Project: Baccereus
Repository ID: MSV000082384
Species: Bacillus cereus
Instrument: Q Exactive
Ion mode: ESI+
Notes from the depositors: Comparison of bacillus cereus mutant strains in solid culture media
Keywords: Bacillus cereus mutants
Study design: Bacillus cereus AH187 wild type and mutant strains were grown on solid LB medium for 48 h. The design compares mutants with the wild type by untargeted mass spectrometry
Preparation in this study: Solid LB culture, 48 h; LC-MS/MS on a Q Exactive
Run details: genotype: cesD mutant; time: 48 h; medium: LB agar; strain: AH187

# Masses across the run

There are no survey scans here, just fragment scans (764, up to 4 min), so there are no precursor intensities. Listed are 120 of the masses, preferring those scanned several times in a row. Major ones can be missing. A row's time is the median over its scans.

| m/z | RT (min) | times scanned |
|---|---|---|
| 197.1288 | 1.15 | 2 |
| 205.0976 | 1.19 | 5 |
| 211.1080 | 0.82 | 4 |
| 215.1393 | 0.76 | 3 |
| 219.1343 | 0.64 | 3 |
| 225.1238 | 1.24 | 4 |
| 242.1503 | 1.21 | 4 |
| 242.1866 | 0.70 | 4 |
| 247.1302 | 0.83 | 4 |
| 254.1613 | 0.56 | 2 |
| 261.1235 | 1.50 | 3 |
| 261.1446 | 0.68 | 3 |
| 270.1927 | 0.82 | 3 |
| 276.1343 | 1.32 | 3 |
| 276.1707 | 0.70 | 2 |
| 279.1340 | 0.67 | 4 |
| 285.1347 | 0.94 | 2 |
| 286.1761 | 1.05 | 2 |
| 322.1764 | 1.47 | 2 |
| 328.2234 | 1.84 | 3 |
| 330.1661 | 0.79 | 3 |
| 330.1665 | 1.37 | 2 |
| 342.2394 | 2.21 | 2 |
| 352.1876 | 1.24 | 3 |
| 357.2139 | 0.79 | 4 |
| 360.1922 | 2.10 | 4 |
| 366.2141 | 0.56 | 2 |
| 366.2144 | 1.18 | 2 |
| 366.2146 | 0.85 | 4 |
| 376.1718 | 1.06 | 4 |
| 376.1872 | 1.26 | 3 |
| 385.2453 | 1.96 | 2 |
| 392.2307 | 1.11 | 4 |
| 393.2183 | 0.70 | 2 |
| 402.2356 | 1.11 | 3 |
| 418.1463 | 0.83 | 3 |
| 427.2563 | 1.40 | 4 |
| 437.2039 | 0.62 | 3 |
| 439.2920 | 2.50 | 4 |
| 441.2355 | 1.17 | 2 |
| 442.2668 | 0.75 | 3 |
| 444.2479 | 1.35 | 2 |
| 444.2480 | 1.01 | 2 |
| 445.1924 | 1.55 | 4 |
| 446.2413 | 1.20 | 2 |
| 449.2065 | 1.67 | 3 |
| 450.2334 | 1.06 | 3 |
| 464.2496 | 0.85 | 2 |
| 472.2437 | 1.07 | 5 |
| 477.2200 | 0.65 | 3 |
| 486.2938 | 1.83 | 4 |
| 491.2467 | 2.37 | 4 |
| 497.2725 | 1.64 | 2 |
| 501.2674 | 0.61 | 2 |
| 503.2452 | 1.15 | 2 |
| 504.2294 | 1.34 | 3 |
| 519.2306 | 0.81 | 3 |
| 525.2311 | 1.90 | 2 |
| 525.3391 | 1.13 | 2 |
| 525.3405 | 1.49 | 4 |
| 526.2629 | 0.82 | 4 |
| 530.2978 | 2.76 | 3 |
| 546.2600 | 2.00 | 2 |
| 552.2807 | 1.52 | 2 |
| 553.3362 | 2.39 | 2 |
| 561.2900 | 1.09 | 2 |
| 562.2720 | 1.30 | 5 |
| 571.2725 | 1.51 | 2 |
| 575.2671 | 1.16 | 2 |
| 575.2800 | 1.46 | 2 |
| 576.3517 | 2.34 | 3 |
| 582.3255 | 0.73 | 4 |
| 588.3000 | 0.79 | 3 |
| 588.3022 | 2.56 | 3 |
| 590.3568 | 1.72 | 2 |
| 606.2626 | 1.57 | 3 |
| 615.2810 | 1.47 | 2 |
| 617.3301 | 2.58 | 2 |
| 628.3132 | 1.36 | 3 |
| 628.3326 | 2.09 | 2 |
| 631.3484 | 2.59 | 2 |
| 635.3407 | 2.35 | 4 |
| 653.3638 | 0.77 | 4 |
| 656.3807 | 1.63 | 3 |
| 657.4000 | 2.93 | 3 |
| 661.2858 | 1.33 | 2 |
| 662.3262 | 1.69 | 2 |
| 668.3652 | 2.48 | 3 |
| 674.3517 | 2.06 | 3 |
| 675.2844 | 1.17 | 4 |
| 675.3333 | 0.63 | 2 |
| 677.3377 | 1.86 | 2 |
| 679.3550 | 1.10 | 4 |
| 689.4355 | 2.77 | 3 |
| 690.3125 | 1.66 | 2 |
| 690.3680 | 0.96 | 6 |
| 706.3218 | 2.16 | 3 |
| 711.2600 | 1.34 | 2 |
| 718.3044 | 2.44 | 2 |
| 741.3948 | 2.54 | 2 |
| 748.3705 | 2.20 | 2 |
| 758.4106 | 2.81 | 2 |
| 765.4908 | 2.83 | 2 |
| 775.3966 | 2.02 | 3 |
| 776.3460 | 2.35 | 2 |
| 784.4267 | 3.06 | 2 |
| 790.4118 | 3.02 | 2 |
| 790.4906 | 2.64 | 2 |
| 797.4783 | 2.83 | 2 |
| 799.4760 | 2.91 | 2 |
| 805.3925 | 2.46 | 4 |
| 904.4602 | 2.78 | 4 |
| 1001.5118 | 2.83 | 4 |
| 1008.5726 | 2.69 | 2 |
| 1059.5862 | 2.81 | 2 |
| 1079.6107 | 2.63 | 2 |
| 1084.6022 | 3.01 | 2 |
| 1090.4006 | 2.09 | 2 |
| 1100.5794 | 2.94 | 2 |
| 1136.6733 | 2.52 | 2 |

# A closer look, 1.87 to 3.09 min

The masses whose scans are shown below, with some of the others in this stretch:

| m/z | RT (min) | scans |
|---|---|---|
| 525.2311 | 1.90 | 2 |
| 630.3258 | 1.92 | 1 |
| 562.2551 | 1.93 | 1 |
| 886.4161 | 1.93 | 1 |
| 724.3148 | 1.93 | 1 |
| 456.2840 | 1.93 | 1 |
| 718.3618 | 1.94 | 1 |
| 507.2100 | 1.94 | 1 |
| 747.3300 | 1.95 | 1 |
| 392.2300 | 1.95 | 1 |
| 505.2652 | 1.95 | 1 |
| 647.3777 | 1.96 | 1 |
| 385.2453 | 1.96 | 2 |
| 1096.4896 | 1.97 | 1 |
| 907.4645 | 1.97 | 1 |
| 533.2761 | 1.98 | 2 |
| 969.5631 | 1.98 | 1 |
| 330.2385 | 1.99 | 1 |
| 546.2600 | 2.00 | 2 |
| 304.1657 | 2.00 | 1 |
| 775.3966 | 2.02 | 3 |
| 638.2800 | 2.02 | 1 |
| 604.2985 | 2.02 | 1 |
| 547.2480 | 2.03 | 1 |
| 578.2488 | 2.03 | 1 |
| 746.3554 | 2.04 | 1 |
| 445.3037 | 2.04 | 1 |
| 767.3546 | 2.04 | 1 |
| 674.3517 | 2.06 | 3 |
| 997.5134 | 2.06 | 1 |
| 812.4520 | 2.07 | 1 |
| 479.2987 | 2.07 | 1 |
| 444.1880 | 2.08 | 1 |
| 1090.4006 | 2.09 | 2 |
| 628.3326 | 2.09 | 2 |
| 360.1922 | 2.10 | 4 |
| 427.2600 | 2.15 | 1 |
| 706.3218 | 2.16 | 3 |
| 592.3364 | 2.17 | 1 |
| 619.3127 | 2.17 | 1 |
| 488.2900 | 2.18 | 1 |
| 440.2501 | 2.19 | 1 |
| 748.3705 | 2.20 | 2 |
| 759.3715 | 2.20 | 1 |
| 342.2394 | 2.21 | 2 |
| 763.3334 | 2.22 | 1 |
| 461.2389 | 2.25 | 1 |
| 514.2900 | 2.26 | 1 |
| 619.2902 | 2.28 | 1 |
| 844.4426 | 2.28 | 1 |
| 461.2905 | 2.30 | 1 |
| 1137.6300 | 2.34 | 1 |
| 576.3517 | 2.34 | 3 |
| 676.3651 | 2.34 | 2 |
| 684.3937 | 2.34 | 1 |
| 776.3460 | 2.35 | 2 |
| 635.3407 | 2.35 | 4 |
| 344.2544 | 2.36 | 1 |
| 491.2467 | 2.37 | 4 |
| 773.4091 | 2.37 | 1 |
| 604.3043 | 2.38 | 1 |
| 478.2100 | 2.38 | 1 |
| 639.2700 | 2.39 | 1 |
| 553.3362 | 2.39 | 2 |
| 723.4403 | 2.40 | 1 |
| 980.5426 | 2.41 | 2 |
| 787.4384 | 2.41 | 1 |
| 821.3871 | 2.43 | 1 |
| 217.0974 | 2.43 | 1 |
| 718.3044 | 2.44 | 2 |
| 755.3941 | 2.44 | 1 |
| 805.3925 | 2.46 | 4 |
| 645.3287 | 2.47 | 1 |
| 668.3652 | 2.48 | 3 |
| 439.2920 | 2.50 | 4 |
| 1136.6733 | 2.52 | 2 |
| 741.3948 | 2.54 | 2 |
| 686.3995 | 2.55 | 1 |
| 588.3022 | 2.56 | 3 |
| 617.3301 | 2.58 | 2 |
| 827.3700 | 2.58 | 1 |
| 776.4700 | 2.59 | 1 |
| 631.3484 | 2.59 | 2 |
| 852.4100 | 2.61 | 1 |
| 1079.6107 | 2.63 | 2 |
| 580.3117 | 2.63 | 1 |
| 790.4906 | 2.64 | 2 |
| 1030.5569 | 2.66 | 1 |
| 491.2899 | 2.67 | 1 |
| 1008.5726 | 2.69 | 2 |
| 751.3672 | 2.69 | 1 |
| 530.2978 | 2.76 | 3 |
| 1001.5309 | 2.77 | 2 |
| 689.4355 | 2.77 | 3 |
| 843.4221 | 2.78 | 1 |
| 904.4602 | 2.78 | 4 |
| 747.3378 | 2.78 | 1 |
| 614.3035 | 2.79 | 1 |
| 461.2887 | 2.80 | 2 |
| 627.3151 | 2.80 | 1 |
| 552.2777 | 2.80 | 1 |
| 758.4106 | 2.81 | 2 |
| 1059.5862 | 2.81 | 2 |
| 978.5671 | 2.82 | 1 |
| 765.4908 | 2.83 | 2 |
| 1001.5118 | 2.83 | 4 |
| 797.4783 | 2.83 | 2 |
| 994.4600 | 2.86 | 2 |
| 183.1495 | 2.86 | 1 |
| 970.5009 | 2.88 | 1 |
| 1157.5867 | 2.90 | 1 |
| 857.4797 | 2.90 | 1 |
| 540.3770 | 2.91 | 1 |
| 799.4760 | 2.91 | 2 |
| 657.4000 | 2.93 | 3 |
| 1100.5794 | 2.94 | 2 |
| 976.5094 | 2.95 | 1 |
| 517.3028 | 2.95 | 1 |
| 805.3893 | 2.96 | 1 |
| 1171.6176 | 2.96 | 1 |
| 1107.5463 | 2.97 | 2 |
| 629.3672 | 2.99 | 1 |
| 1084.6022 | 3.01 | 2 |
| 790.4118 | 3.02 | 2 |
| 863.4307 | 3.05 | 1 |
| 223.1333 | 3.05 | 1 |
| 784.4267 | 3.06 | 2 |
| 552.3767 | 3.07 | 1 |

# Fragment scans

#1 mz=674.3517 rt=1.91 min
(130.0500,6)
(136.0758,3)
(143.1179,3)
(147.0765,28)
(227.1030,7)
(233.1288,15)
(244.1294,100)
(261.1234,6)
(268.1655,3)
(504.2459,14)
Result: Tentatively CC(N)C(=O)NC(C(=O)N1CCCC1C(=O)NC(Cc1ccc(O)cc1)C(=O)N1CCCC1C(=O)NC(CCC(N)=O)C(=O)O)C(C)C or a related isomer (C32H47N7O9, [M+H]+).
Annotated peaks:
  130.0500 C5H8NO3+
  147.0765 C5H11N2O3+
  227.1030 C10H15N2O4+
  233.1288 C13H17N2O2+
  244.1294 C10H18N3O4+
  261.1234 C14H17N2O3+
  504.2459 C24H34N5O7+ (loss of C8H14N2O2)

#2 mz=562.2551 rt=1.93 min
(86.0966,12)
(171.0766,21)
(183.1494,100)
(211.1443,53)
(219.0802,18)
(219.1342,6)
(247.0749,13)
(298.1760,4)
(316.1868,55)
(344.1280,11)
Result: C23H40N5O9S+; most likely C23H39N5O9S as [M+H]+. No structure assigned. Class: Polypeptides.
Annotated peaks:
  86.0966 C5H12N+
  171.0766 C7H11N2O3+
  183.1494 C10H19N2O+
  211.1443 C11H19N2O2+
  219.1342 C9H19N2O4+
  298.1760 C14H24N3O4+
  316.1868 C14H26N3O5+
  344.1280 C14H22N3O5S+
Chance of each structure for C23H39N5O9S [M+H]+:
  CCC(C)C(NC(=O)C1CCCN1C(=O)C(CCSC)NC(=O)C(N)CC(=O)O)C(=O)NC(CO)C(=O)O (in silico), p=0.11
  CSCCC(NC(=O)C(N)CC(=O)O)C(=O)N1CCCC1C(=O)NC(CC(C)C)C(=O)NC(CO)C(=O)O (in silico), p=0.06
  none of these, p=0.83

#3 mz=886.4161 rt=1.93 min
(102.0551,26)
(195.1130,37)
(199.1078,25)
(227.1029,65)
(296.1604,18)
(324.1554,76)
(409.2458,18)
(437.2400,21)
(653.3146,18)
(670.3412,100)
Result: Low-mass fragments fit 102.0551 C4H8NO2+. No formula scored well. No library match.

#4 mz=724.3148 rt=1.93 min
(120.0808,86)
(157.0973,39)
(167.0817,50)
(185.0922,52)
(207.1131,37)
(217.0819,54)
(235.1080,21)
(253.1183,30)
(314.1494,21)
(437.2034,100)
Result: C31H46N7O13+; most likely C31H45N7O13 as [M+H]+. No structure assigned.
Annotated peaks:
  120.0808 C8H10N+
  157.0973 C7H13N2O2+
  167.0817 C8H11N2O2+
  185.0922 C8H13N2O3+
  207.1131 C11H15N2O2+
  217.0819 C8H13N2O5+
  235.1080 C12H15N2O3+
  253.1183 C12H17N2O4+
  314.1494 C17H20N3O3+

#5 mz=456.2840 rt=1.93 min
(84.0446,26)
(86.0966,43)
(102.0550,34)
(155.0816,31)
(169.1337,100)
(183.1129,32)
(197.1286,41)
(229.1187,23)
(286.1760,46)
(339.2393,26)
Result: Low-mass fragments fit 169.1337 C9H17N2O+, 155.0816 C7H11N2O2+, 102.0550 C4H8NO2+, 86.0966 C5H12N+, 84.0446 C4H6NO+. Commonly read as 86.0966 (leucine or isoleucine immonium), 84.0446 (glutamate or glutamine fragment), though other structures fit. No formula scored well. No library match.

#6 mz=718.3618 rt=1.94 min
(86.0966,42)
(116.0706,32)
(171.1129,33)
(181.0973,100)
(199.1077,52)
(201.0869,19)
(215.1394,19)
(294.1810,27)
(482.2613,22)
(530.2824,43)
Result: C30H52N7O13+; most likely C30H51N7O13 as [M+H]+. No structure assigned.
Annotated peaks:
  86.0966 C5H12N+
  116.0706 C5H10NO2+
  171.1129 C8H15N2O2+
  181.0973 C9H13N2O2+
  199.1077 C9H15N2O3+
  201.0869 C8H13N2O4+
  215.1394 C10H19N2O3+
  294.1810 C15H24N3O3+

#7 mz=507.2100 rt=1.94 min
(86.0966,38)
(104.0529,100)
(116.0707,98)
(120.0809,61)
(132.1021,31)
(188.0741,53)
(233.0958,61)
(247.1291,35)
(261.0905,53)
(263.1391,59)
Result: Low-mass fragments fit 132.1021 C6H14NO2+, 120.0809 C8H10N+, 116.0707 C5H10NO2+, 86.0966 C5H12N+. Commonly read as 120.0809 (phenylalanine immonium), 86.0966 (leucine or isoleucine immonium), though other structures fit. Formula candidates: C24H35N4O4S2+ 0.08. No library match.

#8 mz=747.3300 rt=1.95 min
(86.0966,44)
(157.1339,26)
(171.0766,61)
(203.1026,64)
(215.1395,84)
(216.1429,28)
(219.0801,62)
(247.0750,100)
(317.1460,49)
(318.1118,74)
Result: Low-mass fragments fit 171.0766 C7H11N2O3+, 157.1339 C8H17N2O+, 86.0966 C5H12N+. Commonly read as 86.0966 (leucine or isoleucine immonium), though other structures fit. No formula scored well. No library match.

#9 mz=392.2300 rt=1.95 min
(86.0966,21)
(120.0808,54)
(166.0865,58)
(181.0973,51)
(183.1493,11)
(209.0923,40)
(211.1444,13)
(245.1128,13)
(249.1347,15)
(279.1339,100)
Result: Tentative composition C19H30N5O4+.
Annotated peaks:
  86.0966 C5H12N+
  120.0808 C8H10N+
  166.0865 C9H12NO2+
  181.0973 C9H13N2O2+
  183.1493 C10H19N2O+
  209.0923 C10H13N2O3+ (loss of C9H17N3O)
  211.1444 C11H19N2O2+ (loss of C8H11N3O2)
  245.1128 C8H15N5O4+•
  249.1347 C12H17N4O2+ (loss of C7H13NO2)
  279.1339 C14H19N2O4+ (loss of C5H11N3)

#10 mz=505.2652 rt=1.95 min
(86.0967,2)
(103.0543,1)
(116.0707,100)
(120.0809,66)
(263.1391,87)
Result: Composition C25H37N4O7+; not identified further.
Annotated peaks:
  116.0707 C5H10NO2+
  120.0809 C8H10N+
  263.1391 C14H19N2O3+

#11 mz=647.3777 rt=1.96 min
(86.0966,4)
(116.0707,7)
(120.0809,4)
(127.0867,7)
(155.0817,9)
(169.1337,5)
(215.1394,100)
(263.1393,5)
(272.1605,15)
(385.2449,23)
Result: C32H51N6O8+; most likely C32H50N6O8 as [M+H]+. No structure assigned.
Annotated peaks:
  116.0707 C5H10NO2+
  120.0809 C8H10N+
  127.0867 C6H11N2O+
  155.0817 C7H11N2O2+
  169.1337 C9H17N2O+
  215.1394 C10H19N2O3+
  263.1393 C14H19N2O3+
  272.1605 C12H22N3O4+
  385.2449 C18H33N4O5+

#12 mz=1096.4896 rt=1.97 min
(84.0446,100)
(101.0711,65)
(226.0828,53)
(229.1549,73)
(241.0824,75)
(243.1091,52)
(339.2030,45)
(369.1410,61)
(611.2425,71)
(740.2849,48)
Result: Low-mass fragments fit 101.0711 C4H9N2O+, 84.0446 C4H6NO+. Commonly read as 84.0446 (glutamate or glutamine fragment), though other structures fit. No formula scored well. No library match.

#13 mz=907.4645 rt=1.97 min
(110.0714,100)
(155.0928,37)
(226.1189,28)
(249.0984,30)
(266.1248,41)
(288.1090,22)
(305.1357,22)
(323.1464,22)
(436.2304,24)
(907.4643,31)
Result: Tentative composition C39H63N12O13+. Class: Polypeptides.
Annotated peaks:
  110.0714 C5H8N3+
  155.0928 C6H11N4O+
  226.1189 C10H16N3O3+
  249.0984 C11H13N4O3+
  266.1248 C11H16N5O3+
  305.1357 C13H17N6O3+
  323.1464 C13H19N6O4+
  907.4643 precursor

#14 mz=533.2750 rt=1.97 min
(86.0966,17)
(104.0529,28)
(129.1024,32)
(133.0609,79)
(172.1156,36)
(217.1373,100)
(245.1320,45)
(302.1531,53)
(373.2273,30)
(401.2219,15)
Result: C22H41N6O7S+; most likely C22H40N6O7S as [M+H]+. No structure assigned. Class: Carboxylic acids and derivatives.
Annotated peaks:
  86.0966 C5H12N+
  104.0529 C4H10NS+
  129.1024 C6H13N2O+
  133.0609 C4H9N2O3+
  172.1156 C9H18NS+
  217.1373 C10H21N2OS+
  302.1531 C13H24N3O3S+
  373.2273 C17H33N4O3S+ (loss of C5H8N2O4)
  401.2219 C18H33N4O4S+ (loss of C4H8N2O3)
Chance of each structure for C22H40N6O7S [M+H]+:
  CSCCC(N)C(=O)NC(CC(C)C)C(=O)NCC(=O)NC(C(=O)NC(CC(N)=O)C(=O)O)C(C)C (in silico), p=0.15
  none of these, p=0.85

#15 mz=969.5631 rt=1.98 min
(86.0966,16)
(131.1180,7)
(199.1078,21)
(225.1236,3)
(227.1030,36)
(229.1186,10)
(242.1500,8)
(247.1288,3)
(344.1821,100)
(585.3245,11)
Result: Low-mass fragments fit 131.1180 C6H15N2O+, 86.0966 C5H12N+. Commonly read as 86.0966 (leucine or isoleucine immonium), though other structures fit. No formula scored well. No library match.

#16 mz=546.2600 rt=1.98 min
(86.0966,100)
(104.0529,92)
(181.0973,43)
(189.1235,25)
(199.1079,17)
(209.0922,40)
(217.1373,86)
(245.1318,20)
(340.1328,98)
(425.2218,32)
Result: C23H40N5O8S+; most likely C23H39N5O8S as [M+H]+. No structure assigned. Class: Polypeptides.
Annotated peaks:
  86.0966 C5H12N+
  104.0529 C4H10NS+
  181.0973 C9H13N2O2+
  189.1235 C8H17N2O3+
  199.1079 C9H15N2O3+
  209.0922 C10H13N2O3+
  217.1373 C10H21N2OS+
  340.1328 C15H22N3O4S+
Chance of each structure for C23H39N5O8S [M+H]+:
  CSCCC(NC(=O)C1CCCN1C(=O)C(N)CCC(=O)O)C(=O)NC(CC(C)C)C(=O)NCC(=O)O (in silico), p=0.12
  CCC(C)C(NC(=O)C(CCSC)NC(=O)C1CCCN1C(=O)C(N)CCC(=O)O)C(=O)NCC(=O)O (in silico), p=0.04
  none of these, p=0.84

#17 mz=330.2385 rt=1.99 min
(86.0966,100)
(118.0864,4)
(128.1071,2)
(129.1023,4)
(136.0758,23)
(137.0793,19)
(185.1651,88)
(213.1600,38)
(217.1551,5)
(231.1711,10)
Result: Tentatively Ile-Val-Val, CCC(C)C(N)C(=O)NC(C(=O)NC(C(=O)O)C(C)C)C(C)C or a related isomer (C16H31N3O4, [M+H]+). Class: Polypeptides.
Annotated peaks:
  86.0966 C5H12N+
  129.1023 C6H13N2O+
  136.0758 C8H10NO+
  185.1651 C10H21N2O+ (loss of C6H11NO3)
  213.1600 C11H21N2O2+ (loss of C5H11NO2)
  217.1551 C10H21N2O3+ (loss of C6H11NO)
  231.1711 C11H23N2O3+ (loss of C5H9NO)
Chance of each structure for C16H31N3O4 [M+H]+:
  Ile-Val-Val, CCC(C)C(N)C(=O)NC(C(=O)NC(C(=O)O)C(C)C)C(C)C, p=0.22
  Leu-Val-Val, CC(C)CC(N)C(=O)NC(C(=O)NC(C(=O)O)C(C)C)C(C)C, p=0.19
  Val-Leu-Val, CC(C)CC(NC(=O)C(N)C(C)C)C(=O)NC(C(=O)O)C(C)C, p=0.03
  none of these, p=0.56

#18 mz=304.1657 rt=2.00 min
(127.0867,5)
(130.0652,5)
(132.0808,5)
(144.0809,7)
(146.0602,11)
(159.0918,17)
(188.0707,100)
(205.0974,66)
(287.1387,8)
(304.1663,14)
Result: [M+H]+ of C16H21N3O3; probably Val-trp, CC(C)C(N)C(=O)NC(Cc1c[nH]c2ccccc12)C(=O)O or a near isomer. Class: Carboxylic acids and derivatives.
Annotated peaks:
  127.0867 C6H11N2O+ (loss of C10H11NO2)
  130.0652 C9H8N+ (loss of C7H14N2O3)
  132.0808 C9H10N+ (loss of C7H12N2O3)
  144.0809 C10H10N+ (loss of C6H12N2O3)
  146.0602 C9H8NO+ (loss of C7H14N2O2)
  159.0918 C10H11N2+ (loss of C6H11NO3)
  188.0707 C11H10NO2+ (loss of C5H12N2O)
  205.0974 C11H13N2O2+ (loss of C5H9NO)
  287.1387 C16H19N2O3+ (loss of NH3)
  304.1663 precursor
Chance of each structure for C16H21N3O3 [M+H]+:
  Val-trp, CC(C)C(N)C(=O)NC(Cc1c[nH]c2ccccc12)C(=O)O, p=0.24
  tryptophylvaline, CC(C)C(NC(=O)C(N)Cc1c[nH]c2ccccc12)C(=O)O, p=0.09
  none of these, p=0.67

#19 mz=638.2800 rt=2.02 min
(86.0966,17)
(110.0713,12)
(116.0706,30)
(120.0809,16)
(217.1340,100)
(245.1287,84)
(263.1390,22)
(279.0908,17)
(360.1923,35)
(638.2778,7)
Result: Low-mass fragments fit 120.0809 C8H10N+, 116.0706 C5H10NO2+, 110.0713 C5H8N3+, 86.0966 C5H12N+. Commonly read as 120.0809 (phenylalanine immonium), 86.0966 (leucine or isoleucine immonium), though other structures fit. No formula scored well. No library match.

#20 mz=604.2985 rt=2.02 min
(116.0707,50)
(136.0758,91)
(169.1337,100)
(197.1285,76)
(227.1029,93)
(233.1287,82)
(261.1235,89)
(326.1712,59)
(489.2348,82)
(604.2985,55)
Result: [M+H]+ of C29H41N5O9; probably beta-casochemotide-1, CC(C)C(NC(=O)C1CCCN1C(=O)C(N)Cc1ccc(O)cc1)C(=O)NC(CCC(=O)O)C(=O)N1CCCC1C(=O)O or a near isomer. Class: Polypeptides.
Annotated peaks:
  116.0707 C5H10NO2+
  136.0758 C8H10NO+
  169.1337 C9H17N2O+
  197.1285 C10H17N2O2+
  227.1029 C10H15N2O4+
  233.1287 C13H17N2O2+
  261.1235 C14H17N2O3+
  326.1712 C15H24N3O5+
  489.2348 C24H33N4O7+ (loss of C5H9NO2)
  604.2985 precursor

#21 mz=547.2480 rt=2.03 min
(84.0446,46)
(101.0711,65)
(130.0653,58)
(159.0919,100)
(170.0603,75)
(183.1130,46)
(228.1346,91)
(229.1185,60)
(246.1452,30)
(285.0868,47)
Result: Low-mass fragments fit 159.0919 C10H11N2+, 130.0653 C9H8N+, 101.0711 C4H9N2O+, 84.0446 C4H6NO+. Commonly read as 159.0919 (tryptophan immonium), 130.0653 (indole methylene), 84.0446 (glutamate or glutamine fragment), though other structures fit. No formula scored well. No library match.

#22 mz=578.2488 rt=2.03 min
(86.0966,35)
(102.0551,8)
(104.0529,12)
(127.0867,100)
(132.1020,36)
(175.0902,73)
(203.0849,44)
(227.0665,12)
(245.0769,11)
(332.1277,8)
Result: C23H40N5O10S+; most likely C23H39N5O10S as [M+H]+. No structure assigned. Class: Carboxylic acids and derivatives.
Annotated peaks:
  86.0966 C5H12N+
  102.0551 C4H8NO2+
  104.0529 C4H10NS+
  127.0867 C6H11N2O+
  132.1020 C6H14NO2+
  175.0902 C7H15N2OS+
  227.0665 C9H11N2O5+
  245.0769 C9H13N2O6+
  332.1277 C13H22N3O5S+
Chance of each structure for C23H39N5O10S [M+H]+:
  CCC(C)C(NC(=O)C(CC(=O)O)NC(=O)C(CCC(=O)O)NC(=O)C(CCSC)NC(=O)C(C)N)C(=O)O (in silico), p=0.10
  none of these, p=0.90

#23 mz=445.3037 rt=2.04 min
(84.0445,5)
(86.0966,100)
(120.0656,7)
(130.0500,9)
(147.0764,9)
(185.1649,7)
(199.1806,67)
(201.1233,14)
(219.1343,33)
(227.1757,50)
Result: C21H41N4O6+; most likely C21H40N4O6 as [M+H]+. No structure assigned. Class: Polypeptides.
Annotated peaks:
  84.0445 C4H6NO+
  86.0966 C5H12N+
  120.0656 C4H10NO3+
  130.0500 C5H8NO3+
  147.0764 C5H11N2O3+
  185.1649 C10H21N2O+
  199.1806 C11H23N2O+
  201.1233 C9H17N2O3+
  219.1343 C9H19N2O4+
  227.1757 C12H23N2O2+

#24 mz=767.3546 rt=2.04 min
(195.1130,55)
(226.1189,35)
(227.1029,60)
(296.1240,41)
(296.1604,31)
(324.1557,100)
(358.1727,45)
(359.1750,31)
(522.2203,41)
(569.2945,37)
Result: C33H51N8O13+; most likely C33H50N8O13 as [M+H]+. No structure assigned. Class: Polypeptides.
Annotated peaks:
  195.1130 C10H15N2O2+
  226.1189 C10H16N3O3+
  227.1029 C10H15N2O4+
  296.1240 C13H18N3O5+
  296.1604 C14H22N3O4+
  324.1557 C15H22N3O5+
  358.1727 C14H24N5O6+
  359.1750 C23H23N2O2+
  522.2203 C23H32N5O9+

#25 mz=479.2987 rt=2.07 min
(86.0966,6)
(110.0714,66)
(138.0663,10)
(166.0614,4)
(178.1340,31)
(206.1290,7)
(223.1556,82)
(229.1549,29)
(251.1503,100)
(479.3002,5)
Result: Composition C23H39N6O5+; not identified further. Class: Polypeptides.
Annotated peaks:
  86.0966 C5H12N+
  110.0714 C5H8N3+
  138.0663 C6H8N3O+
  178.1340 C10H16N3+
  206.1290 C11H16N3O+
  223.1556 C11H19N4O+
  229.1549 C11H21N2O3+
  251.1503 C12H19N4O2+
  479.3002 precursor

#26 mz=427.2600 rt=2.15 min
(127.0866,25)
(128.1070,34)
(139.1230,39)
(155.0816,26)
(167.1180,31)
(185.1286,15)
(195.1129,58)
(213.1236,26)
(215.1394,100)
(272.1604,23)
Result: Formula candidates: C25H35N2O4+ 0.89. Top candidate: [M+H]+ of C25H34N2O4. Under C25H35N2O4+: fragment formulas: 215.1394 C10H19N2O3+, 213.1236 C10H17N2O3+, 195.1129 C10H15N2O2+, 185.1286 C9H17N2O2+, 167.1180 C9H15N2O+, 155.0816 C7H11N2O2+, 139.1230 C8H15N2+, 128.1070 C7H14NO+, 127.0866 C6H11N2O+. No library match.

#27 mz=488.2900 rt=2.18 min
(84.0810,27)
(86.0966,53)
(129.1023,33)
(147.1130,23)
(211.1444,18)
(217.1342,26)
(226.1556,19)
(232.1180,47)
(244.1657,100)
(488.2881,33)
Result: Low-mass fragments fit 147.1130 C6H15N2O2+, 129.1023 C6H13N2O+, 86.0966 C5H12N+, 84.0810 C5H10N+. Commonly read as 86.0966 (leucine or isoleucine immonium), 84.0810 (lysine or pipecolate immonium), though other structures fit. No formula scored well. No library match.

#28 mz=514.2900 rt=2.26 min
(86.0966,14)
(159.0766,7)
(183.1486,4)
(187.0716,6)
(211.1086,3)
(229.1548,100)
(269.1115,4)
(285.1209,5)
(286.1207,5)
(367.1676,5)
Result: Tentative composition C23H40N5O8+.
Annotated peaks:
  86.0966 C5H12N+
  159.0766 C6H11N2O3+
  183.1486 C10H19N2O+
  187.0716 C7H11N2O4+
  229.1548 C11H21N2O3+

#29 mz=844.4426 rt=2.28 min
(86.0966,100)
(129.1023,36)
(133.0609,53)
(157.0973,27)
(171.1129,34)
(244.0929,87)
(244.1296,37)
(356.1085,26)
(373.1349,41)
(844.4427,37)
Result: Low-mass fragments fit 171.1129 C8H15N2O2+, 157.0973 C7H13N2O2+, 129.1023 C6H13N2O+, 86.0966 C5H12N+. Commonly read as 86.0966 (leucine or isoleucine immonium), though other structures fit. No formula scored well. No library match.

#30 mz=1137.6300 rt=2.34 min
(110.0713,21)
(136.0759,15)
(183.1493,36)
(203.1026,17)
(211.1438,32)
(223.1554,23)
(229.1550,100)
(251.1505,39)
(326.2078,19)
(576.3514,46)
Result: Low-mass fragments fit 136.0759 C8H10NO+, 110.0713 C5H8N3+. Commonly read as 136.0759 (tyrosine immonium), 110.0713 (histidine immonium), though other structures fit. No formula scored well. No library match.

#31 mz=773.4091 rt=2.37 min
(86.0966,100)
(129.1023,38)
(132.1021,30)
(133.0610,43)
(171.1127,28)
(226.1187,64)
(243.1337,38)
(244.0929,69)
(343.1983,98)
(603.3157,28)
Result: Low-mass fragments fit 171.1127 C8H15N2O2+, 132.1021 C6H14NO2+, 129.1023 C6H13N2O+, 86.0966 C5H12N+. Commonly read as 86.0966 (leucine or isoleucine immonium), though other structures fit. No formula scored well. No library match.

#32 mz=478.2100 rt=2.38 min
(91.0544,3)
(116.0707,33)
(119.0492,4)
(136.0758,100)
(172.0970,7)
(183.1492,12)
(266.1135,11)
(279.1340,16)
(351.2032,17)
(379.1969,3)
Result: Low-mass fragments fit 172.0970 C8H14NO3+, 136.0758 C8H10NO+, 116.0707 C5H10NO2+. Commonly read as 136.0758 (tyrosine immonium), though other structures fit. No formula scored well. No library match.

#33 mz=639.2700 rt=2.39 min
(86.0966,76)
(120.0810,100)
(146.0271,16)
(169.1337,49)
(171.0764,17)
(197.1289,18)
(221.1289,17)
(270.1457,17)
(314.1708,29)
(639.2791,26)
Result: Low-mass fragments fit 171.0764 C7H11N2O3+, 169.1337 C9H17N2O+, 120.0810 C8H10N+, 86.0966 C5H12N+. Commonly read as 120.0810 (phenylalanine immonium), 86.0966 (leucine or isoleucine immonium), though other structures fit. Formula candidates: C29H43N4O10S+ 0.10; C23H44N4NaO15+ 0.08. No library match.

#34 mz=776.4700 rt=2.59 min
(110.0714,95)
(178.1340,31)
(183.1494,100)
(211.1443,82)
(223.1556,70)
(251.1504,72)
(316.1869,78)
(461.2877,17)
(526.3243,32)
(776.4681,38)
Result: Low-mass fragments fit 110.0714 C5H8N3+. Commonly read as 110.0714 (histidine immonium), though other structures fit. No formula scored well. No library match.

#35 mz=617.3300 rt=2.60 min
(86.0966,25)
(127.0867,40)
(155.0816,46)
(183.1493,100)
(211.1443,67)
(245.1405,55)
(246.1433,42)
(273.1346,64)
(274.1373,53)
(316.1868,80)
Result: C30H45N6O8+; most likely C30H44N6O8 as [M+H]+. No structure assigned.
Annotated peaks:
  86.0966 C5H12N+
  127.0867 C6H11N2O+
  155.0816 C7H11N2O2+
  183.1493 C10H19N2O+
  211.1443 C11H19N2O2+
  245.1405 C13H17N4O+
  273.1346 C14H17N4O2+
  316.1868 C14H26N3O5+

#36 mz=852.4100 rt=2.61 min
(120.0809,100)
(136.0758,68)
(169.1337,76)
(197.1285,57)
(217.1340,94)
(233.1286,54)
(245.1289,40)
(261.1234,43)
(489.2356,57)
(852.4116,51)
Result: Low-mass fragments fit 169.1337 C9H17N2O+, 136.0758 C8H10NO+, 120.0809 C8H10N+. Commonly read as 136.0758 (tyrosine immonium), 120.0809 (phenylalanine immonium), though other structures fit. No formula scored well. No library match.

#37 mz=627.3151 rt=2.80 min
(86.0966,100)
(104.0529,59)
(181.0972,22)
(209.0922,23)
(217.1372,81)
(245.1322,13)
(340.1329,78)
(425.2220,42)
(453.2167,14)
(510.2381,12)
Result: C28H47N6O8S+; most likely C28H46N6O8S as [M+H]+. No structure assigned.
Annotated peaks:
  86.0966 C5H12N+
  104.0529 C4H10NS+
  181.0972 C9H13N2O2+
  209.0922 C10H13N2O3+
  217.1372 C10H21N2OS+
  453.2167 C21H33N4O5S+ (loss of C7H14N2O3)
  510.2381 C23H36N5O6S+ (loss of C5H11NO2)

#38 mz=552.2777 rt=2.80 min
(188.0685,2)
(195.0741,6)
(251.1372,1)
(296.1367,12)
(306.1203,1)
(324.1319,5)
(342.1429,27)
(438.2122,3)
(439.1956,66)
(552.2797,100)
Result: C27H39N5NaO6+; most likely C27H39N5O6 as [M+Na]+. No structure assigned.
Annotated peaks:
  195.0741 C7H12N2NaO3+
  296.1367 C15H19N3NaO2+
  324.1319 C16H19N3NaO3+
  342.1429 C16H21N3NaO4+
  438.2122 C21H29N5NaO4+ (loss of C6H10O2)
  439.1956 C21H28N4NaO5+ (loss of C6H11NO)
  552.2797 precursor
Chance of each structure for C27H39N5O6 [M+Na]+:
  CCC(C)C(NC(=O)C1CCCN1C(=O)C(Cc1ccccc1)NC(=O)CNC(=O)C1CCCN1)C(=O)O (in silico), p=0.07
  CCC(C)C(NC(=O)C1CCCN1C(=O)C(Cc1ccccc1)NC(=O)C1CCCN1C(=O)CN)C(=O)O, p=0.04
  CC(C)CC(NC(=O)C1CCCN1C(=O)C(Cc1ccccc1)NC(=O)CNC(=O)C1CCCN1)C(=O)O (in silico), p=0.03
  none of these, p=0.86

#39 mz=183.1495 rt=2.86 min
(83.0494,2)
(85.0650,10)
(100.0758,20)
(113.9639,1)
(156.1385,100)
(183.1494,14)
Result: C10H19N2O+; most likely C10H18N2O as [M+H]+. No structure assigned.
Annotated peaks:
  85.0650 C5H9O+ (loss of C5H10N2)
  100.0758 C5H10NO+ (loss of C5H9N)
  156.1385 C9H18NO+ (loss of HCN)
  183.1494 precursor

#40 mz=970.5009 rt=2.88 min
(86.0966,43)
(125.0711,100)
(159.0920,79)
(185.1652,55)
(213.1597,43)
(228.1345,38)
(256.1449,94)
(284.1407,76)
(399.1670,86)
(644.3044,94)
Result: C45H68N11O13+; most likely C45H67N11O13 as [M+H]+. No structure assigned. Class: Polypeptides.
Annotated peaks:
  86.0966 C5H12N+
  125.0711 C6H9N2O+
  159.0920 C10H11N2+
  185.1652 C10H21N2O+
  213.1597 C11H21N2O2+
  228.1345 C10H18N3O3+
  256.1449 C15H18N3O+
  284.1407 C18H20O3+•

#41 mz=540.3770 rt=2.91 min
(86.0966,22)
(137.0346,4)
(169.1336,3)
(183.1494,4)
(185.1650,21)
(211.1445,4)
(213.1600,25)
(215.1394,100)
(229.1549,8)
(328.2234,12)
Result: C27H50N5O6+; most likely C27H49N5O6 as [M+H]+. No structure assigned. Class: Polypeptides.
Annotated peaks:
  86.0966 C5H12N+
  185.1650 C10H21N2O+
  213.1600 C11H21N2O2+
  215.1394 C10H19N2O3+
  229.1549 C11H21N2O3+
  328.2234 C16H30N3O4+

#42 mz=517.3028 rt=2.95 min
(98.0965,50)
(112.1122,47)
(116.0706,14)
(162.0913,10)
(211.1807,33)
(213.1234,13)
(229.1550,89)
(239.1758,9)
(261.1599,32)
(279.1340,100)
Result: Composition C27H41N4O6+; not identified further. This ion alone may not settle the call.
Annotated peaks:
  98.0965 C6H12N+
  112.1122 C7H14N+
  116.0706 C5H10NO2+
  162.0913 C10H12NO+
  211.1807 C12H23N2O+
  213.1234 C10H17N2O3+
  229.1550 C11H21N2O3+
  239.1758 C13H23N2O2+
  261.1599 C15H21N2O2+
  279.1340 C14H19N2O4+

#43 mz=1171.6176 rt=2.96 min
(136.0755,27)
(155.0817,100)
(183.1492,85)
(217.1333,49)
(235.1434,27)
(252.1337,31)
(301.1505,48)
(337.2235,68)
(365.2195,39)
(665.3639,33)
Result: Low-mass fragments fit 155.0817 C7H11N2O2+, 136.0755 C8H10NO+. Commonly read as 136.0755 (tyrosine immonium), though other structures fit. No formula scored well. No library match.

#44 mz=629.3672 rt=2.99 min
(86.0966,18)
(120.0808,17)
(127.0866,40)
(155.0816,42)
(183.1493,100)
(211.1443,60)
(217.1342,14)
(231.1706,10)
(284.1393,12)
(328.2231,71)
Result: Tentatively CCC(C)C(NC(=O)C1CCCN1C(=O)C(Cc1ccccc1)NC(=O)C1CCCN1C(=O)CN)C(=O)NC(C(=O)O)C(C)C or a related isomer (C32H48N6O7, [M+H]+). Class: Polypeptides.
Annotated peaks:
  86.0966 C5H12N+
  120.0808 C8H10N+
  127.0866 C6H11N2O+
  155.0816 C7H11N2O2+
  183.1493 C10H19N2O+
  211.1443 C11H19N2O2+
  217.1342 C13H17N2O+
  231.1706 C11H23N2O3+
  284.1393 C16H18N3O2+
  328.2231 C16H30N3O4+
Chance of each structure for C32H48N6O7 [M+H]+:
  CCC(C)C(NC(=O)C1CCCN1C(=O)C(Cc1ccccc1)NC(=O)C1CCCN1C(=O)CN)C(=O)NC(C(=O)O)C(C)C, p=0.42
  CC(C)CC(NC(=O)C1CCCN1C(=O)C(Cc1ccccc1)NC(=O)C1CCCN1C(=O)CN)C(=O)NC(C(=O)O)C(C)C (in silico), p=0.07
  none of these, p=0.51

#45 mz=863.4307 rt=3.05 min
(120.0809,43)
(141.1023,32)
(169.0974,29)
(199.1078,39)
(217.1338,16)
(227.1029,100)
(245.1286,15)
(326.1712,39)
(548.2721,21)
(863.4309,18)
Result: C43H59N8O11+; most likely C43H58N8O11 as [M+H]+. No structure assigned.
Annotated peaks:
  120.0809 C8H10N+
  141.1023 C7H13N2O+
  169.0974 C8H13N2O2+
  199.1078 C9H15N2O3+
  217.1338 C13H17N2O+
  227.1029 C10H15N2O4+
  245.1286 C14H17N2O2+
  326.1712 C15H24N3O5+
  548.2721 C26H38N5O8+
  863.4309 precursor

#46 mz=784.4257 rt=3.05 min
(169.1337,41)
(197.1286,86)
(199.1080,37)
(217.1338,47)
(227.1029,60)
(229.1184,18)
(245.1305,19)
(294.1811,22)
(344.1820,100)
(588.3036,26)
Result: C39H58N7O10+; most likely C39H57N7O10 as [M+H]+. No structure assigned. Class: Carboxylic acids and derivatives.
Annotated peaks:
  169.1337 C9H17N2O+
  197.1286 C10H17N2O2+
  199.1080 C9H15N2O3+
  217.1338 C13H17N2O+
  227.1029 C10H15N2O4+
  229.1184 C10H17N2O4+
  294.1811 C15H24N3O3+
  344.1820 C15H26N3O6+
  588.3036 C29H42N5O8+ (loss of C10H16N2O2)
Chance of each structure for C39H57N7O10 [M+H]+:
  CC(C)C(NC(=O)C(CCC(=O)O)NC(=O)C1CCCN1C(=O)C(Cc1ccccc1)NC(=O)C1CCCN1C(=O)C(NC(=O)C1CCCN1)C(C)C)C(=O)O (in silico), p=0.07
  CC(C)C(N)C(=O)N1CCCC1C(=O)N1CCCC1C(=O)NC(Cc1ccccc1)C(=O)N1CCCC1C(=O)NC(CCC(=O)O)C(=O)NC(C(=O)O)C(C)C (in silico), p=0.04
  none of these, p=0.89

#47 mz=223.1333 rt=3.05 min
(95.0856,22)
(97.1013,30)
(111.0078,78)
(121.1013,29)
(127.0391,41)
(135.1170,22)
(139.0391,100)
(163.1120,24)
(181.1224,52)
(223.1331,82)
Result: Composition C13H19O3+; not identified further.
Annotated peaks:
  95.0856 C7H11+ (loss of C6H8O3)
  97.1013 C7H13+ (loss of C6H6O3)
  111.0078 C5H3O3+ (loss of C8H16)
  121.1013 C9H13+ (loss of C4H6O3)
  127.0391 C6H7O3+ (loss of C7H12)
  135.1170 C10H15+ (loss of C3H4O3)
  139.0391 C7H7O3+ (loss of C6H12)
  163.1120 C11H15O+ (loss of C2H4O2)
  181.1224 C11H17O2+ (loss of C2H2O)
  223.1331 precursor

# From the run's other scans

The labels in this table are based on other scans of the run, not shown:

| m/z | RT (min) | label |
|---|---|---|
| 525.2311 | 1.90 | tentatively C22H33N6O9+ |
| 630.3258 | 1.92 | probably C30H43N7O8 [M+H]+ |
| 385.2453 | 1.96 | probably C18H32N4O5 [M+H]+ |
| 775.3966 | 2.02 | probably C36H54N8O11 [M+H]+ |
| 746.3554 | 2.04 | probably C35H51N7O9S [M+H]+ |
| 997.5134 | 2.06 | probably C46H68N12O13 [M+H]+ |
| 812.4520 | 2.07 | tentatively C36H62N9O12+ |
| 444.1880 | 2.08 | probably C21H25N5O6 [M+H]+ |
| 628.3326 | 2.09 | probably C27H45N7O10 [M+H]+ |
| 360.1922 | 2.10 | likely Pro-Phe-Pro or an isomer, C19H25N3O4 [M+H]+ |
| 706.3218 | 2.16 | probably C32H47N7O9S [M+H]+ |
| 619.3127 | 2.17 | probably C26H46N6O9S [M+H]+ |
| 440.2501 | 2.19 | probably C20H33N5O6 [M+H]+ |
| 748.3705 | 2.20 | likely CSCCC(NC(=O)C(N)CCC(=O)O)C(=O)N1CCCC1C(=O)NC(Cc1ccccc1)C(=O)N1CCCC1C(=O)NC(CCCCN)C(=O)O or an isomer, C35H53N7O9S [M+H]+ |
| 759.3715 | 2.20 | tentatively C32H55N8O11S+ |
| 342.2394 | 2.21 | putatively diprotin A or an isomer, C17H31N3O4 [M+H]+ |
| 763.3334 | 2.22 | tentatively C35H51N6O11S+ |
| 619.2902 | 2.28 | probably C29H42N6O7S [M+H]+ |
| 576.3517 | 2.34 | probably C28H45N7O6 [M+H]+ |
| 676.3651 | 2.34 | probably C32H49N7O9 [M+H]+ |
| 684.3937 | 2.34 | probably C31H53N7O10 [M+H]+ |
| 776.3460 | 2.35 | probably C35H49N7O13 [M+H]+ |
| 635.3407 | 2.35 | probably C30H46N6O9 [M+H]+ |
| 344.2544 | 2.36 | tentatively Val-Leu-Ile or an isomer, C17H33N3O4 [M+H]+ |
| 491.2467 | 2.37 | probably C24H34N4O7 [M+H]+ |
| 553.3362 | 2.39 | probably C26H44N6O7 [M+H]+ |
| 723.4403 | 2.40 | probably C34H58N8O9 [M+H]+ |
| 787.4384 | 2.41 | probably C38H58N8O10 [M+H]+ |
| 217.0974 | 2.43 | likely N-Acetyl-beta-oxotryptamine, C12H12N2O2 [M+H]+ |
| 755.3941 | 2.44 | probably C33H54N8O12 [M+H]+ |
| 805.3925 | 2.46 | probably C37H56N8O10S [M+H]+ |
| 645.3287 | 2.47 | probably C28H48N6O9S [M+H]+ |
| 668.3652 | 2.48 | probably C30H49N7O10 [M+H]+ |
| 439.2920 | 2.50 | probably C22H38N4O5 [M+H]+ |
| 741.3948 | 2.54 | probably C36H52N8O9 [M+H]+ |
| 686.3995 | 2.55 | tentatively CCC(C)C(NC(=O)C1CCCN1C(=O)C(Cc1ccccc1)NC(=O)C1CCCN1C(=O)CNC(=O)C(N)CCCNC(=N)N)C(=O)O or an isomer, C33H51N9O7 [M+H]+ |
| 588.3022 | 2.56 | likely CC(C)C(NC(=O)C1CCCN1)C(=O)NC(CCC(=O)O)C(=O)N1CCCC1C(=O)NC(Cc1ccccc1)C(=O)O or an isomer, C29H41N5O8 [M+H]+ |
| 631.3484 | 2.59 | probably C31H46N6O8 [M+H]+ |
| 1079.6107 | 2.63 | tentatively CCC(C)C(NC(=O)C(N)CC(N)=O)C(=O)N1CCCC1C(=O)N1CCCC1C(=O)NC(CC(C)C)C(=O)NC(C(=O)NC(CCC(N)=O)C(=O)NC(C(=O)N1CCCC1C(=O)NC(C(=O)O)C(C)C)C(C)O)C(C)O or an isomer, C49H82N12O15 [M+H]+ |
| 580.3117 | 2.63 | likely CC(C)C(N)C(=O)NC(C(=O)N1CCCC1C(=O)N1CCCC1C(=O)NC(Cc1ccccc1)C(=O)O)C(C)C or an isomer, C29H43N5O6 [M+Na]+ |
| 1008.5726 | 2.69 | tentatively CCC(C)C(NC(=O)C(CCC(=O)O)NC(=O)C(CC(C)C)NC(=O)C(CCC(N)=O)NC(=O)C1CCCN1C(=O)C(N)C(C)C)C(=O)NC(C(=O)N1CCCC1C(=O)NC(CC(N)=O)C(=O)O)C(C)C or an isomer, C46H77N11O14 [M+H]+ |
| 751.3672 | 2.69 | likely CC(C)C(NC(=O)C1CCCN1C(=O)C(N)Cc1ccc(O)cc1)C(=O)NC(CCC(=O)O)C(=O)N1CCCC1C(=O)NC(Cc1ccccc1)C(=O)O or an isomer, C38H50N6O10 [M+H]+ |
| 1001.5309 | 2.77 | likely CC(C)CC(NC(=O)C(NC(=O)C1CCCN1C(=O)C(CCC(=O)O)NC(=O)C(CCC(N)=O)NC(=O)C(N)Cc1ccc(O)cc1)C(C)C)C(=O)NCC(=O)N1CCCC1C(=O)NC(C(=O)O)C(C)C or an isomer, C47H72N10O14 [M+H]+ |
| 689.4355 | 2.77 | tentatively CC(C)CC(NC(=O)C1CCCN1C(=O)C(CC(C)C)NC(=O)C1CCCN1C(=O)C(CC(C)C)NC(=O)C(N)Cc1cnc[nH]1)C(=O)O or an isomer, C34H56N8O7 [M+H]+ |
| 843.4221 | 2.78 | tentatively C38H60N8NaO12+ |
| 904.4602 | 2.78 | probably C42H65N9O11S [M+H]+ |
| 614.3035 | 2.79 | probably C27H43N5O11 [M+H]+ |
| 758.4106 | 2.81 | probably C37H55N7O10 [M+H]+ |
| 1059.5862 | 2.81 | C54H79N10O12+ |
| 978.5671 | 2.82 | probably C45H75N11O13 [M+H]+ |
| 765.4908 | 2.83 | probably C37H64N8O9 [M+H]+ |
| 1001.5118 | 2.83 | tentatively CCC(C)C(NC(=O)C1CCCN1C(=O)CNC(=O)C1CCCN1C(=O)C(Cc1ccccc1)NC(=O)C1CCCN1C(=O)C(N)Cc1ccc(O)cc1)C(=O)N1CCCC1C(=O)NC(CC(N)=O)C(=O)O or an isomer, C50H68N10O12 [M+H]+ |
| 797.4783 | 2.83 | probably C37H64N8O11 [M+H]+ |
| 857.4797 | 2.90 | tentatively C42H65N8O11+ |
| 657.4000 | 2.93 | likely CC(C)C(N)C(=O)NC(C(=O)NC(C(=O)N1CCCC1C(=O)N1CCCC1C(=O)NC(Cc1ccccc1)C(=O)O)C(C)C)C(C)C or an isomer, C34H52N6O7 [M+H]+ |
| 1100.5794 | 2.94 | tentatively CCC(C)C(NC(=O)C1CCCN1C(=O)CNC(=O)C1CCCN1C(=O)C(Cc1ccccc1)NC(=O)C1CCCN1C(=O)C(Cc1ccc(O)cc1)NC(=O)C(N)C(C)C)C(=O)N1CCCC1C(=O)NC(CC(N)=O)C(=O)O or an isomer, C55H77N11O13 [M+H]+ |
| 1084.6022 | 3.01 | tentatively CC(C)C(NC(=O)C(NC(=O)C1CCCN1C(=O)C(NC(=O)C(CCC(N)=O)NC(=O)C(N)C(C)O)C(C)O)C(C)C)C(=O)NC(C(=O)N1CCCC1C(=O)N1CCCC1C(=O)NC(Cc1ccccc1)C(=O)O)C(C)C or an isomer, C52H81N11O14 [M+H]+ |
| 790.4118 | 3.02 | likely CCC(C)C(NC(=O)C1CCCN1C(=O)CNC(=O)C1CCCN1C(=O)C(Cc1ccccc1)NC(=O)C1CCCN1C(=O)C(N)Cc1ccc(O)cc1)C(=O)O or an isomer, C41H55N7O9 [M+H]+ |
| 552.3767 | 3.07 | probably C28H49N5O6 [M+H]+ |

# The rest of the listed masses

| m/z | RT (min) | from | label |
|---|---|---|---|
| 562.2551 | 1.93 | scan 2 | probably C23H39N5O9S [M+H]+ |
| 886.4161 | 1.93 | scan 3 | unlabelled |
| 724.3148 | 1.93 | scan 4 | probably C31H45N7O13 [M+H]+ |
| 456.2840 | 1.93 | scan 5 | unlabelled |
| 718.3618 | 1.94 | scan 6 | probably C30H51N7O13 [M+H]+ |
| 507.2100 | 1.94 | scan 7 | unlabelled |
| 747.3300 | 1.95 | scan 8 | unlabelled |
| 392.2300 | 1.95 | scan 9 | tentatively C19H30N5O4+ |
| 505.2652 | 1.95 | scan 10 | C25H37N4O7+ |
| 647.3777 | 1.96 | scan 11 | probably C32H50N6O8 [M+H]+ |
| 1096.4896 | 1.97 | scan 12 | unlabelled |
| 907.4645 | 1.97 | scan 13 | tentatively C39H63N12O13+ |
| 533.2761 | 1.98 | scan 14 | probably C22H40N6O7S [M+H]+ |
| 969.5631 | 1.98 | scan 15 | unlabelled |
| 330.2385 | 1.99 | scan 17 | tentatively Ile-Val-Val or an isomer, C16H31N3O4 [M+H]+ |
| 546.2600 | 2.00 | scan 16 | probably C23H39N5O8S [M+H]+ |
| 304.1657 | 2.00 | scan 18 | likely Val-trp or an isomer, C16H21N3O3 [M+H]+ |
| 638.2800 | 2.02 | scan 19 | unlabelled |
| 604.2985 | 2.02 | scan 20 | likely beta-casochemotide-1 or an isomer, C29H41N5O9 [M+H]+ |
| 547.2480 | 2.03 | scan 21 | unlabelled |
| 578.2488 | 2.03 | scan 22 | probably C23H39N5O10S [M+H]+ |
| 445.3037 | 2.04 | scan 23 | probably C21H40N4O6 [M+H]+ |
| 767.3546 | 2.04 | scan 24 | probably C33H50N8O13 [M+H]+ |
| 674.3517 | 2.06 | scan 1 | tentatively CC(N)C(=O)NC(C(=O)N1CCCC1C(=O)NC(Cc1ccc(O)cc1)C(=O)N1CCCC1C(=O)NC(CCC(N)=O)C(=O)O)C(C)C or an isomer, C32H47N7O9 [M+H]+ |
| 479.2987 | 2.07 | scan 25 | C23H39N6O5+ |
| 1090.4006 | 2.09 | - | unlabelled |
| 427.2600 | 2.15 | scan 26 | unlabelled |
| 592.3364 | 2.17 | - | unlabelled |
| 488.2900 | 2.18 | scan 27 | unlabelled |
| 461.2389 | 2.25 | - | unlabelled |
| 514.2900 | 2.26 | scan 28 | tentatively C23H40N5O8+ |
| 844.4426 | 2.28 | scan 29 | unlabelled |
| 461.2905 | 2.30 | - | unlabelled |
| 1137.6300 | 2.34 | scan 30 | unlabelled |
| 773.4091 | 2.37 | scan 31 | unlabelled |
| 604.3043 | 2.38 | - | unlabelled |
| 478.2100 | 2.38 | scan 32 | unlabelled |
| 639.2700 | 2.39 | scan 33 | unlabelled |
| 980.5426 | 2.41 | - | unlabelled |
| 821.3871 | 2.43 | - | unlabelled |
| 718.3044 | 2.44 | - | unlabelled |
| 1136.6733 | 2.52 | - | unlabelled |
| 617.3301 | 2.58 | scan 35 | probably C30H44N6O8 [M+H]+ |
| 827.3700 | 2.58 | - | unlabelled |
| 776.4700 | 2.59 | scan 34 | unlabelled |
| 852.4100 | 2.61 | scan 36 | unlabelled |
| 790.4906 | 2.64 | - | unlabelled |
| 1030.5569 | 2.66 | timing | probably [M+Na]+ of the molecule that gives 1008.5726 (C46H77N11O14) |
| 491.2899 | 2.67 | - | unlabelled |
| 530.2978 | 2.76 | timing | probably [M+H]+ of the molecule that gives 552.2777 (C27H39N5O6) |
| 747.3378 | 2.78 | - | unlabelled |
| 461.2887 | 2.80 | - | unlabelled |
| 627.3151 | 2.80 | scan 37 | probably C28H46N6O8S [M+H]+ |
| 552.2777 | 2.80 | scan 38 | probably C27H39N5O6 [M+Na]+ |
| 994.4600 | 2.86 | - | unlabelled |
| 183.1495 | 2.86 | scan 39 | probably C10H18N2O [M+H]+ |
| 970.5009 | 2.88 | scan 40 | probably C45H67N11O13 [M+H]+ |
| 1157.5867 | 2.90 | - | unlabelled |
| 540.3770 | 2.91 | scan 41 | probably C27H49N5O6 [M+H]+ |
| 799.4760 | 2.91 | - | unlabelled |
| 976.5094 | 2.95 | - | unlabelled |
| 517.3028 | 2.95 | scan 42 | probably C27H41N4O6+ |
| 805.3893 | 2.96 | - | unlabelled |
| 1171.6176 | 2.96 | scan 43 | unlabelled |
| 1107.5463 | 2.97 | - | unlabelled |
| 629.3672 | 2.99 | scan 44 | tentatively CCC(C)C(NC(=O)C1CCCN1C(=O)C(Cc1ccccc1)NC(=O)C1CCCN1C(=O)CN)C(=O)NC(C(=O)O)C(C)C or an isomer, C32H48N6O7 [M+H]+ |
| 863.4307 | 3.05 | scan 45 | probably C43H58N8O11 [M+H]+ |
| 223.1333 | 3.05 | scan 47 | C13H19O3+ |
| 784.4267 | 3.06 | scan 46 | probably C39H57N7O10 [M+H]+ |

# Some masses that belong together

- At 2.69 min, 2 masses probably come from one molecule, tentatively CCC(C)C(NC(=O)C(CCC(=O)O)NC(=O)C(CC(C)C)NC(=O)C(CCC(N)=O)NC(=O)C1CCCN1C(=O)C(N)C(C)C)C(=O)NC(C(=O)N1CCCC1C(=O)NC(CC(N)=O)C(=O)O)C(C)C or an isomer (C46H77N11O14): 1008.5726 [M+H]+ and 1030.5569 [M+Na]+.
- At 2.80 min, 2 masses probably come from one molecule, C27H39N5O6: 552.2777 [M+Na]+ and 530.2978 [M+H]+.